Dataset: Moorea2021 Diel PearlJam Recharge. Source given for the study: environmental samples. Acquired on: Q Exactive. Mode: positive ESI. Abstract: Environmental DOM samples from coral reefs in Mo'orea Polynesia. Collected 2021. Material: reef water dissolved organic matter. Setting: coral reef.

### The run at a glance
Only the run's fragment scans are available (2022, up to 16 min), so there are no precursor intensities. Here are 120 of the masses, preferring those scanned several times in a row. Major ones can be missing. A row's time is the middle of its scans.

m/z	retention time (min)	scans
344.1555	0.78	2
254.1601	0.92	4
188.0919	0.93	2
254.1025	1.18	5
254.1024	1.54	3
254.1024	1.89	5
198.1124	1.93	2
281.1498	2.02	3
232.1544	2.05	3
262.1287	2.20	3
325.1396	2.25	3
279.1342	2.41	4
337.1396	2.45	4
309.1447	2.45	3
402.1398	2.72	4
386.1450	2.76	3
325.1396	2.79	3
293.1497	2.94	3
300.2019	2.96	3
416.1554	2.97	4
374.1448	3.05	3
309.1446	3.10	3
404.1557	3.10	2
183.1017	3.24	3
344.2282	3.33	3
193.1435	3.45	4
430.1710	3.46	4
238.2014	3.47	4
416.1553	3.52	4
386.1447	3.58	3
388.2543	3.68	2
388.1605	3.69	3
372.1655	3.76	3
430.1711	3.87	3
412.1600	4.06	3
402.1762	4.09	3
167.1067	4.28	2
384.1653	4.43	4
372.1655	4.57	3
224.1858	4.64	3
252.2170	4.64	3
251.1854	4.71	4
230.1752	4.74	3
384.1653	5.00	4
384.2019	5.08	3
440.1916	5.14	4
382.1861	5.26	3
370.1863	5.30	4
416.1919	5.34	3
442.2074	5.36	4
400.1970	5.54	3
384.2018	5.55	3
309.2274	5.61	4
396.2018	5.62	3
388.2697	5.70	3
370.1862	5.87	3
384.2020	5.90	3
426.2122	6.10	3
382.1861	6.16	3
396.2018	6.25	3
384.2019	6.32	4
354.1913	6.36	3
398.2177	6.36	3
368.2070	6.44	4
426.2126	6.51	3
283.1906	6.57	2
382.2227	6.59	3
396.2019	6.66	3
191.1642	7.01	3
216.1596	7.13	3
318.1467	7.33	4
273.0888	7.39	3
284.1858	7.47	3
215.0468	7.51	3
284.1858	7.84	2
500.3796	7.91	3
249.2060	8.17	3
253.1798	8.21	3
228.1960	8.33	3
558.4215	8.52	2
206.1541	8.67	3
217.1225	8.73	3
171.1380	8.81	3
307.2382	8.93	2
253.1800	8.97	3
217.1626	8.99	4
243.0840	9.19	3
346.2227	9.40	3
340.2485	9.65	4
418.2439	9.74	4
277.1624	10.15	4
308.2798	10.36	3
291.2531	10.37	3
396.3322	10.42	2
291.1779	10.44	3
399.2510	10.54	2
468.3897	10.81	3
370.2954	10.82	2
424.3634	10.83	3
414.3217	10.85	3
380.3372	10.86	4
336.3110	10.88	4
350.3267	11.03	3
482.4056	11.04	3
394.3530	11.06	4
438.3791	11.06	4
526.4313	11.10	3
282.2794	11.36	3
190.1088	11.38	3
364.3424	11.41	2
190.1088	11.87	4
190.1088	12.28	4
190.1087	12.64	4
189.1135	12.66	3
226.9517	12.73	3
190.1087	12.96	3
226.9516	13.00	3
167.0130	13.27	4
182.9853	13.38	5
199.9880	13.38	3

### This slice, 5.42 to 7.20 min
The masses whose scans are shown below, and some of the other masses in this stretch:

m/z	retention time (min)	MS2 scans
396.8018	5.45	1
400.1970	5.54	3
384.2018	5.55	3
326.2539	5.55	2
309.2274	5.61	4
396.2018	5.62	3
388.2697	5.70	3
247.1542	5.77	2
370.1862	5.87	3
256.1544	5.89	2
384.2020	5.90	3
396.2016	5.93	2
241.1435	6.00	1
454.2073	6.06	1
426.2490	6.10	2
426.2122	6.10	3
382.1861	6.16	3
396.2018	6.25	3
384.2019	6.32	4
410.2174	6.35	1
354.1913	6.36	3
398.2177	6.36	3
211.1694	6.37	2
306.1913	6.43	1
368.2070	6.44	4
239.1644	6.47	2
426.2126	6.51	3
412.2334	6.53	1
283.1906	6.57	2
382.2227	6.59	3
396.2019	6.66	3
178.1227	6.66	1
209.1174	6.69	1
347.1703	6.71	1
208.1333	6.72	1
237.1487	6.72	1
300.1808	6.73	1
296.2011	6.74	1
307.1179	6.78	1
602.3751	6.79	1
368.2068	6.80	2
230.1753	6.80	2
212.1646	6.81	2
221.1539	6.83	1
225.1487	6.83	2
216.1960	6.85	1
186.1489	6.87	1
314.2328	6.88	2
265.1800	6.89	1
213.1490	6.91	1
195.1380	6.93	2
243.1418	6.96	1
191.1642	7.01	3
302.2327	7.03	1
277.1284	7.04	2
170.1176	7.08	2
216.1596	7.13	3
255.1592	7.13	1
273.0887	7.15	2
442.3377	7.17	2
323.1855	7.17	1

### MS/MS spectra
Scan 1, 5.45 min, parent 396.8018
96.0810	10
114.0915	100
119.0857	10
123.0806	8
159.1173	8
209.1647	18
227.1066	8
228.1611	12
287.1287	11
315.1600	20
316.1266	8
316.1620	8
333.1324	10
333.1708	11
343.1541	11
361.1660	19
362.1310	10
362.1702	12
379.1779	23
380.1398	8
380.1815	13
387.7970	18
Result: Small ions: 159.1173 C12H15+, 123.0806 C8H11O+, 119.0857 C9H11+, 114.0915 C6H12NO+, 96.0810 C6H10N+.

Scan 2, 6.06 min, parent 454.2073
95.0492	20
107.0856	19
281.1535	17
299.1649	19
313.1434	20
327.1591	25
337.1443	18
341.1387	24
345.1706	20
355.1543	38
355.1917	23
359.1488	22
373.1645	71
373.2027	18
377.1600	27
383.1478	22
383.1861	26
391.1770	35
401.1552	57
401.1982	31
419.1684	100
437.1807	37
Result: Likely formula C22H28O9 ([M+NH4]+, ion C22H32NO9+).
Peaks: 95.0492 C6H7O+ | 107.0856 C8H11+ | 281.1535 C19H21O2+ | 299.1649 C19H23O3+ loss of C3H9NO6 | 313.1434 C19H21O4+ | 327.1591 C20H23O4+ | 337.1443 C21H21O4+ | 341.1387 C20H21O5+ | 345.1706 C20H25O5+ loss of C2H7NO4 | 355.1543 C21H23O5+ | 359.1488 C20H23O6+ | 373.1645 C21H25O6+ | 377.1600 C20H25O7+ loss of C2H7NO2 | 437.1807 C22H29O9+ loss of NH3

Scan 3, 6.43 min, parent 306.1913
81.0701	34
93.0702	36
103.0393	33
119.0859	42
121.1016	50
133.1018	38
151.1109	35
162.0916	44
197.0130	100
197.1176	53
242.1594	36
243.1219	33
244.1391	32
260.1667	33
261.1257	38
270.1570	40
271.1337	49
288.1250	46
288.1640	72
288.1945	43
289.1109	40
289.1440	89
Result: Ion formula probably C14H28NO6+. Another ion of the same compound would help confirm this.

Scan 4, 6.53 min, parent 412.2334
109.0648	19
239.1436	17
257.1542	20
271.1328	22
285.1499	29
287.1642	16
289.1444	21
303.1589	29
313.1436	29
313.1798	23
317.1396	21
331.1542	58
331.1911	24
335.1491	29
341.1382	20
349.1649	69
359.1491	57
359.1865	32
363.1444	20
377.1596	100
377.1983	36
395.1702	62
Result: Likely formula C21H30O7 ([M+NH4]+, ion C21H34NO7+).
Peaks: 109.0648 C7H9O+ | 287.1642 C18H23O3+ | 303.1589 C18H23O4+ | 313.1436 C19H21O4+ | 313.1798 C20H25O3+ | 317.1396 C18H21O5+ | 331.1542 C19H23O5+ | 331.1911 C20H27O4+ | 335.1491 C18H23O6+ | 349.1649 C19H25O6+ | 359.1865 C21H27O5+ loss of 2 H2O + NH3

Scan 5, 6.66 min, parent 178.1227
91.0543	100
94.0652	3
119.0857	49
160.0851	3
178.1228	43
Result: Composition C11H16NO+; not identified further.
Peaks: 91.0543 C7H7+ loss of C4H9NO | 119.0857 C9H11+ loss of C2H5NO | 178.1228 precursor

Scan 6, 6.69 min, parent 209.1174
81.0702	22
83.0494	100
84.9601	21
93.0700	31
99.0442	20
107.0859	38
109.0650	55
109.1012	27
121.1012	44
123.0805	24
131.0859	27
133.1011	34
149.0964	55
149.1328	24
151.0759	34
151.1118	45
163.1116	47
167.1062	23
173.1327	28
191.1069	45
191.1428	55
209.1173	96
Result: Composition C12H17O3+; not identified further.
Peaks: 81.0702 C6H9+ loss of C6H8O3 | 83.0494 C5H7O+ loss of C7H10O2 | 93.0700 C7H9+ loss of C5H8O3 | 99.0442 C5H7O2+ loss of C7H10O | 107.0859 C8H11+ loss of C4H6O3 | 109.0650 C7H9O+ loss of C5H8O2 | 109.1012 C8H13+ loss of C4H4O3 | 121.1012 C9H13+ loss of C3H4O3 | 123.0805 C8H11O+ loss of C4H6O2 | 131.0859 C10H11+ loss of C2H6O3 | 133.1011 C10H13+ loss of C2H4O3 | 149.0964 C10H13O+ loss of C2H4O2 | 151.0759 C9H11O2+ loss of C3H6O | 151.1118 C10H15O+ loss of C2H2O2 | 163.1116 C11H15O+ loss of CH2O2 | 167.1062 C10H15O2+ loss of C2H2O | 191.1069 C12H15O2+ loss of H2O | 209.1173 precursor

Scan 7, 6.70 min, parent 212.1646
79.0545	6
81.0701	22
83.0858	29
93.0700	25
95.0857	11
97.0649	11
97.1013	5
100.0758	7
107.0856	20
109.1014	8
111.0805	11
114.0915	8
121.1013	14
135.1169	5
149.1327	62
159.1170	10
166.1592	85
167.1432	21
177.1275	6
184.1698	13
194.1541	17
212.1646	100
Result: Composition C12H22NO2+; not identified further.
Peaks: 79.0545 C6H7+ loss of C6H15NO2 | 81.0701 C6H9+ loss of C6H13NO2 | 83.0858 C6H11+ loss of C6H11NO2 | 93.0700 C7H9+ loss of C5H13NO2 | 95.0857 C7H11+ loss of C5H11NO2 | 97.0649 C6H9O+ loss of C6H13NO | 97.1013 C7H13+ loss of C5H9NO2 | 100.0758 C5H10NO+ loss of C7H12O | 107.0856 C8H11+ loss of C4H11NO2 | 109.1014 C8H13+ loss of C4H9NO2 | 111.0805 C7H11O+ loss of C5H11NO | 114.0915 C6H12NO+ loss of C6H10O | 121.1013 C9H13+ loss of C3H9NO2 | 135.1169 C10H15+ loss of C2H7NO2 | 149.1327 C11H17+ loss of CH5NO2 | 159.1170 C12H15+ loss of 2 H2O + NH3 | 166.1592 C11H20N+ loss of CH2O2 | 167.1432 C11H19O+ loss of CH3NO | 177.1275 C12H17O+ loss of H2O + NH3 | 184.1698 C11H22NO+ loss of CO | 194.1541 C12H20NO+ loss of H2O | 212.1646 precursor

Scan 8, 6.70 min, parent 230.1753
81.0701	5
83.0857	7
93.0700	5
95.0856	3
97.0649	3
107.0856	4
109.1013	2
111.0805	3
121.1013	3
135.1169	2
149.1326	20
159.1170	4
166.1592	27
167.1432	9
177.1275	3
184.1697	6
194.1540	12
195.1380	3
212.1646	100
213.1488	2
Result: Likely formula C12H23NO3 ([M+H]+, ion C12H24NO3+). Likely class: Fatty Acyls.
Possible structures for C12H23NO3 [M+H]+ (probability): 12-amino-12-oxododecanoic acid, NC(=O)CCCCCCCCCCC(=O)O (in silico): 21% | something else: 79%
Peaks: 81.0701 C6H9+ loss of C6H15NO3 | 83.0857 C6H11+ loss of C6H13NO3 | 93.0700 C7H9+ | 107.0856 C8H11+ | 149.1326 C11H17+ | 166.1592 C11H20N+ loss of CH2O2 + H2O | 167.1432 C11H19O+ loss of CH5NO2 | 184.1697 C11H22NO+ loss of CH2O2 | 194.1540 C12H20NO+ loss of 2 H2O | 212.1646 C12H22NO2+ loss of H2O

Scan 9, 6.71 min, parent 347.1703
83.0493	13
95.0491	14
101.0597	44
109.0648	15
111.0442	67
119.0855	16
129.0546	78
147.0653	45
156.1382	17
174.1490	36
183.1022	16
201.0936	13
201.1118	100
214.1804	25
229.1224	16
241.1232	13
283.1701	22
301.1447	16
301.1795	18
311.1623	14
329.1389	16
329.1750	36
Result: Likely formula C16H26O8 ([M+H]+, ion C16H27O8+).
Possible structures for C16H26O8 [M+H]+ (probability): 6-[4-(5-carboxypentanoyloxy)butoxy]-6-oxohexanoic acid, O=C(O)CCCCC(=O)OCCCCOC(=O)CCCCC(=O)O: 17% | 6-[3-(5-carboxypentanoyloxy)butoxy]-6-oxohexanoic acid, CC(CCOC(=O)CCCCC(=O)O)OC(=O)CCCCC(=O)O: 6% | something else: 77%
Peaks: 83.0493 C5H7O+ | 95.0491 C6H7O+ | 101.0597 C5H9O2+ | 109.0648 C7H9O+ | 111.0442 C6H7O2+ | 119.0855 C9H11+ | 129.0546 C6H9O3+ | 147.0653 C6H11O4+ | 183.1022 C10H15O3+ loss of C6H12O5 | 201.1118 C10H17O4+ loss of C6H10O4 | 229.1224 C15H17O2+

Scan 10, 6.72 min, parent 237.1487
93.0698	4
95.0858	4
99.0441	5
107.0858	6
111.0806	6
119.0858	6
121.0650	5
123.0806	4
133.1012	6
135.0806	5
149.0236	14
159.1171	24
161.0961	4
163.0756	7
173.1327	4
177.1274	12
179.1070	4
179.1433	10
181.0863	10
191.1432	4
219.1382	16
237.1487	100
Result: Likely formula C14H20O3 ([M+H]+, ion C14H21O3+).
Peaks: 93.0698 C7H9+ loss of C7H12O3 | 95.0858 C7H11+ loss of C7H10O3 | 99.0441 C5H7O2+ loss of C9H14O | 107.0858 C8H11+ loss of C6H10O3 | 111.0806 C7H11O+ loss of C7H10O2 | 119.0858 C9H11+ loss of C5H10O3 | 121.0650 C8H9O+ loss of C6H12O2 | 123.0806 C8H11O+ loss of C6H10O2 | 133.1012 C10H13+ loss of C4H8O3 | 135.0806 C9H11O+ loss of C5H10O2 | 159.1171 C12H15+ loss of C2H6O3 | 161.0961 C11H13O+ loss of C3H8O2 | 163.0756 C10H11O2+ loss of C4H10O | 173.1327 C13H17+ loss of CH2O2 + H2O | 177.1274 C12H17O+ loss of C2H4O2 | 179.1070 C11H15O2+ loss of C3H6O | 179.1433 C12H19O+ loss of C2H2O2 | 181.0863 C10H13O3+ loss of C4H8 | 191.1432 C13H19O+ loss of CH2O2 | 219.1382 C14H19O2+ loss of H2O | 237.1487 precursor

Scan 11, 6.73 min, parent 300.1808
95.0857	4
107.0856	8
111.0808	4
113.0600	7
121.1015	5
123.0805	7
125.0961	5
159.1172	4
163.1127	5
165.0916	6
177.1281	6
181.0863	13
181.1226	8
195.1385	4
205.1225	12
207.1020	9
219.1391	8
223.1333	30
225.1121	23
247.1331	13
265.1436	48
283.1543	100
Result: Likely formula C15H22O5 ([M+NH4]+, ion C15H26NO5+).
Peaks: 107.0856 C8H11+ loss of C7H15NO5 | 111.0808 C7H11O+ loss of C8H15NO4 | 113.0600 C6H9O2+ loss of C9H17NO3 | 121.1015 C9H13+ loss of C6H13NO5 | 123.0805 C8H11O+ loss of C7H15NO4 | 125.0961 C8H13O+ loss of C7H13NO4 | 159.1172 C12H15+ | 163.1127 C11H15O+ loss of C4H11NO4 | 165.0916 C10H13O2+ loss of C5H13NO3 | 177.1281 C12H17O+ loss of C3H9NO4 | 181.0863 C10H13O3+ loss of C5H13NO2 | 181.1226 C11H17O2+ loss of C4H9NO3 | 195.1385 C12H19O2+ loss of C3H7NO3 | 205.1225 C13H17O2+ | 207.1020 C12H15O3+ | 219.1391 C14H19O2+ | 223.1333 C13H19O3+ loss of C2H7NO2 | 225.1121 C12H17O4+ loss of C3H9NO | 247.1331 C15H19O3+ loss of 2 H2O + NH3 | 265.1436 C15H21O4+ loss of H2O + NH3 | 283.1543 C15H23O5+ loss of NH3

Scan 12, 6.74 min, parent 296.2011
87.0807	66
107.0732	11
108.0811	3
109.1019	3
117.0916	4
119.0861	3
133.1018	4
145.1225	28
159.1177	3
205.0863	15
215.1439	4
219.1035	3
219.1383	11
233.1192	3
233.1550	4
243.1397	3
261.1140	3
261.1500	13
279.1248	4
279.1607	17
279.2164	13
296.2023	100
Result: Small ions: 145.1225 C8H17O2+, 117.0916 C6H13O2+, 87.0807 C5H11O+.

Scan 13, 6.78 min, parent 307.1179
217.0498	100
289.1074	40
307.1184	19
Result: Likely formula C16H18O6 ([M+H]+, ion C16H19O6+).
Peaks: 217.0498 C12H9O4+ loss of C4H10O2 | 289.1074 C16H17O5+ loss of H2O | 307.1184 precursor

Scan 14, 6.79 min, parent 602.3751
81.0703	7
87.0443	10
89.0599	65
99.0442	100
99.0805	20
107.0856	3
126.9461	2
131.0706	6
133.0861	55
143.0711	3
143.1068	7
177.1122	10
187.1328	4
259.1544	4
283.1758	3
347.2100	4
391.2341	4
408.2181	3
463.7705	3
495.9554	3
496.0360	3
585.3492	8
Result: Likely formula C27H52O13 ([M+NH4]+, ion C27H56NO13+).
Peaks: 81.0703 C6H9+ | 87.0443 C4H7O2+ | 89.0599 C4H9O2+ | 99.0442 C5H7O2+ | 99.0805 C6H11O+ | 131.0706 C6H11O3+ | 133.0861 C6H13O3+ | 143.1068 C8H15O2+ | 177.1122 C8H17O4+ | 187.1328 C10H19O3+ | 585.3492 C27H53O13+ loss of NH3

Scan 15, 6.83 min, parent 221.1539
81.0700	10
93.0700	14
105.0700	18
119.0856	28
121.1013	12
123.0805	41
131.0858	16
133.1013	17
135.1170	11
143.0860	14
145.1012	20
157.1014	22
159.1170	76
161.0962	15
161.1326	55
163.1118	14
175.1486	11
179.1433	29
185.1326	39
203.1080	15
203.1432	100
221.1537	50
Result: Composition C14H21O2+; not identified further.
Peaks: 81.0700 C6H9+ loss of C8H12O2 | 93.0700 C7H9+ loss of C7H12O2 | 105.0700 C8H9+ loss of C6H12O2 | 119.0856 C9H11+ loss of C5H10O2 | 121.1013 C9H13+ loss of C5H8O2 | 123.0805 C8H11O+ loss of C6H10O | 131.0858 C10H11+ loss of C4H10O2 | 133.1013 C10H13+ loss of C4H8O2 | 135.1170 C10H15+ loss of C4H6O2 | 143.0860 C11H11+ | 145.1012 C11H13+ loss of C3H8O2 | 157.1014 C12H13+ | 159.1170 C12H15+ loss of C2H6O2 | 161.0962 C11H13O+ loss of C3H8O | 161.1326 C12H17+ loss of C2H4O2 | 163.1118 C11H15O+ loss of C3H6O | 175.1486 C13H19+ loss of CH2O2 | 179.1433 C12H19O+ loss of C2H2O | 185.1326 C14H17+ loss of 2 H2O | 203.1432 C14H19O+ loss of H2O | 221.1537 precursor

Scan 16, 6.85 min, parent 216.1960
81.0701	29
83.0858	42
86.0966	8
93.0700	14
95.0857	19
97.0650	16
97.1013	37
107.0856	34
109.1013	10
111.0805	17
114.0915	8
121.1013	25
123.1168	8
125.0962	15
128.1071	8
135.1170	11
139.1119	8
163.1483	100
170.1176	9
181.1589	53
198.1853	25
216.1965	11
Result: Composition C12H26NO2+; not identified further.
Peaks: 81.0701 C6H9+ | 83.0858 C6H11+ loss of C6H15NO2 | 86.0966 C5H12N+ loss of C7H14O2 | 93.0700 C7H9+ | 95.0857 C7H11+ | 97.0650 C6H9O+ | 97.1013 C7H13+ loss of C5H13NO2 | 107.0856 C8H11+ | 109.1013 C8H13+ | 111.0805 C7H11O+ | 114.0915 C6H12NO+ loss of C6H14O | 121.1013 C9H13+ | 123.1168 C9H15+ | 128.1071 C7H14NO+ loss of C5H12O | 135.1170 C10H15+ | 139.1119 C9H15O+ | 163.1483 C12H19+ loss of 2 H2O + NH3 | 181.1589 C12H21O+ loss of H2O + NH3 | 198.1853 C12H24NO+ loss of H2O | 216.1965 precursor

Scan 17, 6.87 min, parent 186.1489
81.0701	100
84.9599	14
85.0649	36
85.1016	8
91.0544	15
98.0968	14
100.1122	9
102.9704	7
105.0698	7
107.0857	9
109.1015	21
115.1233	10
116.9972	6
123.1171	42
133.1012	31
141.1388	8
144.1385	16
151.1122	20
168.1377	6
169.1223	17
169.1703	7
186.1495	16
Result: Composition C10H20NO2+; not identified further.
Peaks: 81.0701 C6H9+ loss of C4H11NO2 | 85.0649 C5H9O+ loss of C5H11NO | 85.1016 C6H13+ loss of C4H7NO2 | 91.0544 C7H7+ | 98.0968 C6H12N+ loss of C4H8O2 | 100.1122 C6H14N+ loss of C4H6O2 | 105.0698 C8H9+ | 107.0857 C8H11+ | 109.1015 C8H13+ loss of C2H7NO2 | 123.1171 C9H15+ loss of CH5NO2 | 133.1012 C10H13+ loss of 2 H2O + NH3 | 144.1385 C8H18NO+ loss of C2H2O | 151.1122 C10H15O+ loss of H2O + NH3 | 168.1377 C10H18NO+ loss of H2O | 169.1223 C10H17O2+ loss of NH3 | 186.1495 precursor

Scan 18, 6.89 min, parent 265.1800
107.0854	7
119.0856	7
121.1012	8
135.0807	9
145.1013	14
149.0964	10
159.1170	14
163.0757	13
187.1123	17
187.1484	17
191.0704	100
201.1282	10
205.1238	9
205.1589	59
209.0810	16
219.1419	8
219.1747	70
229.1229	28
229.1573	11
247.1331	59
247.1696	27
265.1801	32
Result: Composition C16H25O3+; not identified further.
Peaks: 107.0854 C8H11+ loss of C8H14O3 | 119.0856 C9H11+ loss of C7H14O3 | 121.1012 C9H13+ loss of C7H12O3 | 135.0807 C9H11O+ loss of C7H14O2 | 145.1013 C11H13+ loss of C5H12O3 | 149.0964 C10H13O+ loss of C6H12O2 | 159.1170 C12H15+ loss of C4H10O3 | 163.0757 C10H11O2+ loss of C6H14O | 187.1123 C13H15O+ | 187.1484 C14H19+ loss of C2H6O3 | 201.1282 C14H17O+ | 205.1589 C14H21O+ loss of C2H4O2 | 219.1747 C15H23O+ loss of CH2O2 | 247.1696 C16H23O2+ loss of H2O | 265.1801 precursor

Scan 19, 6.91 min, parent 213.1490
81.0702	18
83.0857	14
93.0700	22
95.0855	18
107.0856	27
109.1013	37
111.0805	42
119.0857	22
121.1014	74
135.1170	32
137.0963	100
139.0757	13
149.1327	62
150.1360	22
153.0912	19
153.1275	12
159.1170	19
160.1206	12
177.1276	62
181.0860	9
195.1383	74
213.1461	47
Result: Likely formula C12H20O3 ([M+H]+, ion C12H21O3+).
Peaks: 81.0702 C6H9+ loss of C6H12O3 | 83.0857 C6H11+ loss of C6H10O3 | 93.0700 C7H9+ loss of C5H12O3 | 95.0855 C7H11+ loss of C5H10O3 | 107.0856 C8H11+ loss of C4H10O3 | 109.1013 C8H13+ loss of C4H8O3 | 111.0805 C7H11O+ loss of C5H10O2 | 119.0857 C9H11+ | 121.1014 C9H13+ loss of C3H8O3 | 135.1170 C10H15+ loss of C2H6O3 | 137.0963 C9H13O+ loss of C3H8O2 | 139.0757 C8H11O2+ loss of C4H10O | 149.1327 C11H17+ loss of CH2O2 + H2O | 153.0912 C9H13O2+ loss of C3H8O | 153.1275 C10H17O+ loss of C2H4O2 | 159.1170 C12H15+ loss of 3 H2O | 177.1276 C12H17O+ loss of 2 H2O | 195.1383 C12H19O2+ loss of H2O

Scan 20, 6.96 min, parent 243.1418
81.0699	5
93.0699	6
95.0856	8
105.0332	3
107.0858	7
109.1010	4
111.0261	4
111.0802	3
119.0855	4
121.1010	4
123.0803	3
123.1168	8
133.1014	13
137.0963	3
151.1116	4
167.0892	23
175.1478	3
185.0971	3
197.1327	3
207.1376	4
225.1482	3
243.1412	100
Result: Ranked ion formulas (unconfirmed): C13H23O2S+ 0.84. Under C13H23O2S+: assigned product ions: 207.1376 C13H19O2+, 175.1478 C13H19+, 167.0892 C10H15S+, 151.1116 C10H15O+, 137.0963 C9H13O+, 133.1014 C10H13+, 123.1168 C9H15+, 123.0803 C8H11O+, 121.1010 C9H13+, 119.0855 C9H11+, 111.0802 C7H11O+, 111.0261 C6H7S+, 109.1010 C8H13+, 107.0858 C8H11+, 105.0332 C7H5O+, 95.0856 C7H11+, 93.0699 C7H9+, 81.0699 C6H9+.

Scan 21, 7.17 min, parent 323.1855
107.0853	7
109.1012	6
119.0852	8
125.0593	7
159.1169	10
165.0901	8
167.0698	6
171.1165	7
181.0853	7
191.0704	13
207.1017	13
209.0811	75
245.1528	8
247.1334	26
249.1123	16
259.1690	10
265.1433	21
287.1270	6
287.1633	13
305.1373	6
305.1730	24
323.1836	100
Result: Neutral losses: 2 H2O to 287.1633, CH2O2 + H2O to 259.1690. Small ions: 171.1165 C13H15+, 159.1169 C12H15+, 119.0852 C9H11+, 109.1012 C8H13+, 107.0853 C8H11+.

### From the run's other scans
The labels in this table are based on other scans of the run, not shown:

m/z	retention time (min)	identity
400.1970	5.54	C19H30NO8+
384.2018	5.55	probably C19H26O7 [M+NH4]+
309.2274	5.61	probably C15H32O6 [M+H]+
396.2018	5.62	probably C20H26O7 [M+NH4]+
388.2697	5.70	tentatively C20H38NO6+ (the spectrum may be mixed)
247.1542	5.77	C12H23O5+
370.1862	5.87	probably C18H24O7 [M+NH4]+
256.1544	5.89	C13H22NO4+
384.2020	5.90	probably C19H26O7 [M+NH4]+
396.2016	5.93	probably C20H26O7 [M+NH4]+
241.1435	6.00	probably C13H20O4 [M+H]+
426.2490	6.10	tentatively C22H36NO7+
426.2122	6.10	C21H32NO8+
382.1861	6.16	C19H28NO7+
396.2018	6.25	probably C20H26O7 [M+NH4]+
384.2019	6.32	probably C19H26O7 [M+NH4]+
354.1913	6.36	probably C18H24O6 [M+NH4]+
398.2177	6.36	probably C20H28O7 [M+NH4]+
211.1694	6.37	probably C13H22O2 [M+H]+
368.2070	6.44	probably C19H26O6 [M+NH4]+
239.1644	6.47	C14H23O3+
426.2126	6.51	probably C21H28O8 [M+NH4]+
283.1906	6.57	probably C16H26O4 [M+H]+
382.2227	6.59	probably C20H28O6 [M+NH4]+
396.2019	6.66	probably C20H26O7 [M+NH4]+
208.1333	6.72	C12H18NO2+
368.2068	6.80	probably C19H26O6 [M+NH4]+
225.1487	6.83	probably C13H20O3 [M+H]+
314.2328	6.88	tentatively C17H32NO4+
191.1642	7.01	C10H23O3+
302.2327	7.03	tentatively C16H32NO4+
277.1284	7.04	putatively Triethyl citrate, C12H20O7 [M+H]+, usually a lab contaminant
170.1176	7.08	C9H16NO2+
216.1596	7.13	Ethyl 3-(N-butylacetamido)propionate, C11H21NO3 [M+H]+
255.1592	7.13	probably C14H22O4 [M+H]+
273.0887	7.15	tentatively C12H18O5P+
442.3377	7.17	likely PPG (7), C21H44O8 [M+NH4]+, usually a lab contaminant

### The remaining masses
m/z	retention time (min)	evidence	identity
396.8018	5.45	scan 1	not assigned
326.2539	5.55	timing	probably [M+NH4]+ of the molecule that gives 309.2274 (C15H32O6)
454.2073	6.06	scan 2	probably C22H28O9 [M+NH4]+
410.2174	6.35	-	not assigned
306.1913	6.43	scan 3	tentatively C14H28NO6+
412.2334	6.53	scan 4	probably C21H30O7 [M+NH4]+
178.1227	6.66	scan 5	C11H16NO+
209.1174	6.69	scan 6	C12H17O3+
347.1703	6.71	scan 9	probably C16H26O8 [M+H]+
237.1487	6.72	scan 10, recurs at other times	probably C14H20O3 [M+H]+ (perhaps background, or a peak's tail)
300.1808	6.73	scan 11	probably C15H22O5 [M+NH4]+
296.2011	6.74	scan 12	not assigned
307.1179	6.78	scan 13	probably C16H18O6 [M+H]+
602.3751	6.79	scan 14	probably C27H52O13 [M+NH4]+
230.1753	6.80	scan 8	probably C12H23NO3 [M+H]+
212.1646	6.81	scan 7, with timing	probably [M+H-H2O]+ of the molecule that gives 230.1753 (C12H23NO3)
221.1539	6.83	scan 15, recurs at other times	C14H21O2+ (perhaps background, or a peak's tail)
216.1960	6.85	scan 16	C12H26NO2+
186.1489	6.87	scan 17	C10H20NO2+
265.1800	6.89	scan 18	C16H25O3+
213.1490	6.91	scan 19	probably C12H20O3 [M+H]+
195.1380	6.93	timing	probably [M+H-H2O]+ of the molecule that gives 213.1490 (C12H20O3)
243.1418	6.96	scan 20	not assigned
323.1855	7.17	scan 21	not assigned

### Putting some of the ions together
- At 5.61 min, 2 masses probably come from one molecule, C15H32O6: 309.2274 [M+H]+ and 326.2539 [M+NH4]+.
- At 6.80 min, 2 masses probably come from one molecule, C12H23NO3: 230.1753 [M+H]+ and 212.1646 [M+H-H2O]+.
- At 6.91 min, 2 masses probably come from one molecule, C12H20O3: 213.1490 [M+H]+ and 195.1380 [M+H-H2O]+.